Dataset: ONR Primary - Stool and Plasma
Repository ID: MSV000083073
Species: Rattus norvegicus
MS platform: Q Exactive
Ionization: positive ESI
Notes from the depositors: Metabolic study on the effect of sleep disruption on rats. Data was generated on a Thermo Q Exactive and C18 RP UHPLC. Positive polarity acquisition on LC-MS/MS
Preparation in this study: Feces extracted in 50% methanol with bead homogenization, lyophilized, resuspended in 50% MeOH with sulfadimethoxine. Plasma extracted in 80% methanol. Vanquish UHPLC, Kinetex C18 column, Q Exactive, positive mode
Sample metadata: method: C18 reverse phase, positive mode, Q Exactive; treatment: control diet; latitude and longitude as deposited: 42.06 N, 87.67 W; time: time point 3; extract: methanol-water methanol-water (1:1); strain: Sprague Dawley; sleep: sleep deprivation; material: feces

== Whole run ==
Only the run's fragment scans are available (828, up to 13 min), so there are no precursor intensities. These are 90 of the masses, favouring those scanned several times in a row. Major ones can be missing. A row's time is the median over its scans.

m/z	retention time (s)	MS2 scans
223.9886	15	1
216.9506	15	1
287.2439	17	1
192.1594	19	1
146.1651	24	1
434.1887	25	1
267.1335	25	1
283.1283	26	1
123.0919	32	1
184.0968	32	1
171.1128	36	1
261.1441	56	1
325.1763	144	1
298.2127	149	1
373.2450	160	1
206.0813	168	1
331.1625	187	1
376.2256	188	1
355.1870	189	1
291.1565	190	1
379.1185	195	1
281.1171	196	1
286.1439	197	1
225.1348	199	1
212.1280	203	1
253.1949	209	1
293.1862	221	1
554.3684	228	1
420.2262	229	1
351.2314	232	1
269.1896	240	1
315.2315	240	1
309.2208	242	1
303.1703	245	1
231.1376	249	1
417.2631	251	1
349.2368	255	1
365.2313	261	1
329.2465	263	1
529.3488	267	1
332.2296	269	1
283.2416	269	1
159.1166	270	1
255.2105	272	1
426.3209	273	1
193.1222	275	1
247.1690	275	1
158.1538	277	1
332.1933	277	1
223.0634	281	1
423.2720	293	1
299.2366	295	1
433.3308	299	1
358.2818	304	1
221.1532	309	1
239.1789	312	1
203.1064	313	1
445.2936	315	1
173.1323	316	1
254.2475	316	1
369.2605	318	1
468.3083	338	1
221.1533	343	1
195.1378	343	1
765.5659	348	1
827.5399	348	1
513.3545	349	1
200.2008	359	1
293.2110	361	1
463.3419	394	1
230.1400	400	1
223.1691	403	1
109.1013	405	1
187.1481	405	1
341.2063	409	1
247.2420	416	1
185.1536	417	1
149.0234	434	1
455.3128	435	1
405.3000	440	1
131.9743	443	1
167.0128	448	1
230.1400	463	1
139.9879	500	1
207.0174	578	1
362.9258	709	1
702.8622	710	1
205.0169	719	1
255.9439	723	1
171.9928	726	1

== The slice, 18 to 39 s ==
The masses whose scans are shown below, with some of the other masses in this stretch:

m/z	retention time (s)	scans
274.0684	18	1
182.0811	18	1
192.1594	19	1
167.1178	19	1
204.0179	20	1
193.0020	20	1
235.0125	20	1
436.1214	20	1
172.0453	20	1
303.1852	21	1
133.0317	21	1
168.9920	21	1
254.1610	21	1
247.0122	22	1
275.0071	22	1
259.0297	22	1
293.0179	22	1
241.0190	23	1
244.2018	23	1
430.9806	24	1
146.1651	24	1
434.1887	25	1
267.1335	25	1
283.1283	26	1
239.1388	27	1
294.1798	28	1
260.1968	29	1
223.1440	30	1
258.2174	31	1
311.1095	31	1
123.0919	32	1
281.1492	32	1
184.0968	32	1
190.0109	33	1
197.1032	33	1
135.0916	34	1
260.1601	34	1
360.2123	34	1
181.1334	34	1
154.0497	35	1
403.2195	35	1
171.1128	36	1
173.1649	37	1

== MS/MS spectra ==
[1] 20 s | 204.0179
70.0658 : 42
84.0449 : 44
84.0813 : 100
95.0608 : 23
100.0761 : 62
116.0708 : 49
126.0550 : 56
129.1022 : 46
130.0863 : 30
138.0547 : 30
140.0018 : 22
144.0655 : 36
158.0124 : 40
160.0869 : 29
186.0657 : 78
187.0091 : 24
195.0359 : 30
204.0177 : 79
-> Mass differences fit CH2O2 to 158.0124, CH2O2 + H2O to 140.0018. Fragments with one fitting formula: 95.0608 C5H7N2+, 84.0449 C4H6NO+. Often a marker: 84.0449 (glutamate or glutamine fragment); isomers are possible.

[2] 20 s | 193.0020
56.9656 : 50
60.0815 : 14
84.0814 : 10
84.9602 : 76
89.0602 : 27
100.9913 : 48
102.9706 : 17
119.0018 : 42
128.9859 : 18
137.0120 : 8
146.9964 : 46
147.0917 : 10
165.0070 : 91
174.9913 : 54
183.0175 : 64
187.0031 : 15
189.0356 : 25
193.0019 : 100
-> Probably not a sample metabolite as such: calcium adduct ion, CaC4H9O6+.

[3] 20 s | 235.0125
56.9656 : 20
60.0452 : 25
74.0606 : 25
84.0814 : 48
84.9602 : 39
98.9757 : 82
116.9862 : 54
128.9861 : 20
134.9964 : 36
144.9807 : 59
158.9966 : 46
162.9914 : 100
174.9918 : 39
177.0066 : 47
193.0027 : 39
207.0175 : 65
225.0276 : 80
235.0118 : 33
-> Probably not a sample metabolite as such: calcium adduct ion, CaC6H11O7+.

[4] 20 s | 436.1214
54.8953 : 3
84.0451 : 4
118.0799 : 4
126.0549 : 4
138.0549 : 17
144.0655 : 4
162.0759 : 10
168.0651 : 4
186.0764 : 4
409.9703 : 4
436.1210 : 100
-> Tentative composition C13H27NO13P+.
Annotated peaks:
436.1210 = C13H27NO13P+ (precursor)
186.0764 = C8H12NO4+
168.0651 = C8H10NO3+
162.0759 = C6H12NO4+
144.0655 = C6H10NO3+
138.0549 = C7H8NO2+
126.0549 = C6H8NO2+
84.0451 = C4H6NO+

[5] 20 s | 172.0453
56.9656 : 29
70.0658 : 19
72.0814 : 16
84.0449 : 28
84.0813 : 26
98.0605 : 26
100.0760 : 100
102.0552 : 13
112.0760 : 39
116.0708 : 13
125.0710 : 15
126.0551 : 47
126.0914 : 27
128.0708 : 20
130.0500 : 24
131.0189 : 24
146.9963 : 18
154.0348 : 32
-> Mass differences fit H2O to 154.0348. Fragments with one fitting formula: 102.0552 C4H8NO2+.

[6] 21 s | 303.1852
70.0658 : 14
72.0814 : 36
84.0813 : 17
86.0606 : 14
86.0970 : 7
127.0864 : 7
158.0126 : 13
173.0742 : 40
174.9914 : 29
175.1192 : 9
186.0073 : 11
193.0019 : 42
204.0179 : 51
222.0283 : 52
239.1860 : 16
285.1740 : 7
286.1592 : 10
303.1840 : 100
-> Mass differences fit NH3 to 286.1592, H2O to 285.1740. Fragments with one fitting formula: 127.0864 C6H11N2O+, 86.0970 C5H12N+, 86.0606 C4H8NO+, 84.0813 C5H10N+, 72.0814 C4H10N+. Often a marker: 84.0813 (lysine or pipecolate immonium); isomers are possible.

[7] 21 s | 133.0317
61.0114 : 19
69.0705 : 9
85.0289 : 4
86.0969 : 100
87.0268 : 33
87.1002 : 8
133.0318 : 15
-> Mass differences fit CH2O2 to 87.0268.

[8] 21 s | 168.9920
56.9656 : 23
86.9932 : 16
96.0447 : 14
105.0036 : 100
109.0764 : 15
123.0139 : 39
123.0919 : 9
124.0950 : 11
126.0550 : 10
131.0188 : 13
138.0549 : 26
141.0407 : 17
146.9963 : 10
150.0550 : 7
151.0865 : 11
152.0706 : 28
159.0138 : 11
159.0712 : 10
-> No annotation.

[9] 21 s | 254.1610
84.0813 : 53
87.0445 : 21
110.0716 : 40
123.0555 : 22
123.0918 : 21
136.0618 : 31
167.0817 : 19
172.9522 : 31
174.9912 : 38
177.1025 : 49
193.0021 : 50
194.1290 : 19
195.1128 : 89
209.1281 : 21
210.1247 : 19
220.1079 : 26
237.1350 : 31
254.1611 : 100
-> Tentative composition C11H20N5O2+.
Annotated peaks:
254.1611 = C11H20N5O2+ (precursor)
237.1350 = C11H17N4O2+
210.1247 = C10H16N3O2+
195.1128 = C10H15N2O2+
194.1290 = C10H16N3O+
177.1025 = C10H13N2O+
167.0817 = C8H11N2O2+
136.0618 = C5H6N5+
123.0918 = C7H11N2+
123.0555 = C6H7N2O+
110.0716 = C5H8N3+
87.0445 = C4H7O2+
84.0813 = C5H10N+

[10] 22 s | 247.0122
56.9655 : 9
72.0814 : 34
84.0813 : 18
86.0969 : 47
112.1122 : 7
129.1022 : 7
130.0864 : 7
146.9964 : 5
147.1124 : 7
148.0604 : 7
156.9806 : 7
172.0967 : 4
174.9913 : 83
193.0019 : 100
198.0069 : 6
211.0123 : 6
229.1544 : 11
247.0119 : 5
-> Probably not a sample metabolite as such: calcium adduct ion, CaC7H11O7+. A better scan would help confirm this.

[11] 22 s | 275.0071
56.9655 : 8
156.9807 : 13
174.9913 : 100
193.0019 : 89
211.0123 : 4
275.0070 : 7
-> Reads as metal adduct ion.

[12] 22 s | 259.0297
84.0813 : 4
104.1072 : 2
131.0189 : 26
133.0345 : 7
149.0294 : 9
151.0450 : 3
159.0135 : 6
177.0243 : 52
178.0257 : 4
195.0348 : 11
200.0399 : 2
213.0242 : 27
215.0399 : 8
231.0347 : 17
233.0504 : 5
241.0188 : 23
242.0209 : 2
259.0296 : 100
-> Mass differences fit H2O to 241.0188, CO to 231.0347, CO2 to 215.0399, CH2O2 to 213.0242.

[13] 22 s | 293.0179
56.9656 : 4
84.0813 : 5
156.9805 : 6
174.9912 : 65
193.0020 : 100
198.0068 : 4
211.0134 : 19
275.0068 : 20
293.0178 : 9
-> Reads as metal adduct ion.

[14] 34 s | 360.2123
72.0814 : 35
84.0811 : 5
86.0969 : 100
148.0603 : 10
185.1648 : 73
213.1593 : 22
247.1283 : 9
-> Ion C16H30N3O6+, likely [M+H]+ of C16H29N3O6; structure open. Likely class: Polypeptides.
Possible structures for C16H29N3O6 [M+H]+ (probability):
Ile-Val-Glu, CCC(C)C(N)C(=O)NC(C(=O)NC(CCC(=O)O)C(=O)O)C(C)C 0.48
Leu-Val-Glu, CC(C)CC(N)C(=O)NC(C(=O)NC(CCC(=O)O)C(=O)O)C(C)C 0.06
Val-Ile-Glu, CCC(C)C(NC(=O)C(N)C(C)C)C(=O)NC(CCC(=O)O)C(=O)O 0.04
none of these 0.42
Annotated peaks:
247.1283 = C10H19N2O5+
213.1593 = C11H21N2O2+
185.1648 = C10H21N2O+
148.0603 = C5H10NO4+
86.0969 = C5H12N+
84.0811 = C5H10N+
72.0814 = C4H10N+

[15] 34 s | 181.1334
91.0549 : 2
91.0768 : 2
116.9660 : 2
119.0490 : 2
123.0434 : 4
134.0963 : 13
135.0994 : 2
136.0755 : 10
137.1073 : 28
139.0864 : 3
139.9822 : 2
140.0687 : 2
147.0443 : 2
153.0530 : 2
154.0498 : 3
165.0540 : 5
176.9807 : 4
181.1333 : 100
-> Composition C10H17N2O+; not identified further.
Possible structures for C10H13NO [M+NH4]+ (probability):
Methcathinone, CNC(C)C(=O)c1ccccc1 0.15
none of these 0.85
Annotated peaks:
181.1333 = C10H17N2O+ (precursor)
139.0864 = C7H11N2O+
137.1073 = C8H13N2+
136.0755 = C8H10NO+
134.0963 = C9H12N+
91.0549 = C7H7+

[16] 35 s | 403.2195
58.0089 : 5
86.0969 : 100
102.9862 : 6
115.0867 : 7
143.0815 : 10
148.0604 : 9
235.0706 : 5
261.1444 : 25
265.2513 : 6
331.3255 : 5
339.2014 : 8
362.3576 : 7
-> Ion C17H31N4O7+, likely [M+H]+ of C17H30N4O7; structure open. Likely class: Polypeptides.
Annotated peaks:
261.1444 = C11H21N2O5+
148.0604 = C5H10NO4+
143.0815 = C6H11N2O2+
115.0867 = C5H11N2O+
86.0969 = C5H12N+

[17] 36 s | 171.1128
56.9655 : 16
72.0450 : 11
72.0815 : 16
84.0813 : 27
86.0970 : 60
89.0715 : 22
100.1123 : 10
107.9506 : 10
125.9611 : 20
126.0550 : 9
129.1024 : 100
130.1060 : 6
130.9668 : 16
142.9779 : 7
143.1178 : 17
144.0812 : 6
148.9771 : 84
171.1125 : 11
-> Composition C8H15N2O2+; not identified further.
Annotated peaks:
171.1125 = C8H15N2O2+ (precursor)
143.1178 = C7H15N2O+
129.1024 = C6H13N2O+
126.0550 = C6H8NO2+
100.1123 = C6H14N+
89.0715 = C3H9N2O+
86.0970 = C5H12N+
84.0813 = C5H10N+
72.0815 = C4H10N+
72.0450 = C3H6NO+

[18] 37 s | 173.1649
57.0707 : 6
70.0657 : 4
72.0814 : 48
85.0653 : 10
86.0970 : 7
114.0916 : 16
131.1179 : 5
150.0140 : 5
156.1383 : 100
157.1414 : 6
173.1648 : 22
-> Ion C9H21N2O+, likely [M+H]+ of C9H20N2O; structure open. Likely class: Carboximidic acids and derivatives.
Annotated peaks:
173.1648 = C9H21N2O+ (precursor)
156.1383 = C9H18NO+
131.1179 = C6H15N2O+
114.0916 = C6H12NO+
86.0970 = C5H12N+
85.0653 = C5H9O+
72.0814 = C4H10N+
70.0657 = C4H8N+
57.0707 = C4H9+

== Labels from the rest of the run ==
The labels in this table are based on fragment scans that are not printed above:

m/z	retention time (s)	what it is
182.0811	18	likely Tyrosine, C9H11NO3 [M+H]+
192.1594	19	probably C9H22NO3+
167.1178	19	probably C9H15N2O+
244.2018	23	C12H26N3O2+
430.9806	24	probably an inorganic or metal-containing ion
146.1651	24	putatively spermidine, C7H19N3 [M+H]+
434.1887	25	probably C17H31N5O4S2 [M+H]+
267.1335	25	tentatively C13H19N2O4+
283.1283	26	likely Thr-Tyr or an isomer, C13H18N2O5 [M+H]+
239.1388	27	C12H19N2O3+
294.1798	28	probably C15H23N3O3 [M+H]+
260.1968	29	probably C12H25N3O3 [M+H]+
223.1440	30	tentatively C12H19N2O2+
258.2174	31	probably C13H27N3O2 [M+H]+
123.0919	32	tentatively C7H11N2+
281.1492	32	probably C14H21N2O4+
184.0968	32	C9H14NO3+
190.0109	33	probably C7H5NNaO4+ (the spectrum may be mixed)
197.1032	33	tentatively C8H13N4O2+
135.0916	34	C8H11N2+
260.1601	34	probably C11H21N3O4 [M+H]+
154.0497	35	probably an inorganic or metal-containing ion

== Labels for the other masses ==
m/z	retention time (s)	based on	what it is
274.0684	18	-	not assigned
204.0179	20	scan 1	not assigned
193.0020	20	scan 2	probably a calcium adduct ion
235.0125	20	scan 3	probably a calcium adduct ion
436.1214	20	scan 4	tentatively C13H27NO13P+
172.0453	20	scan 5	not assigned
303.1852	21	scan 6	not assigned
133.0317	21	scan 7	not assigned
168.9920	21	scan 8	not assigned
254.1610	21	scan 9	tentatively C11H20N5O2+
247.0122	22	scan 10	probably a calcium adduct ion
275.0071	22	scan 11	probably a metal adduct ion
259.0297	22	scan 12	not assigned
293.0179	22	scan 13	probably a metal adduct ion
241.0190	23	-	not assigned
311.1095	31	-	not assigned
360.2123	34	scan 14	probably C16H29N3O6 [M+H]+
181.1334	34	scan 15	C10H17N2O+
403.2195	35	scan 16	probably C17H30N4O7 [M+H]+
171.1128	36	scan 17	C8H15N2O2+
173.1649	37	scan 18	probably C9H20N2O [M+H]+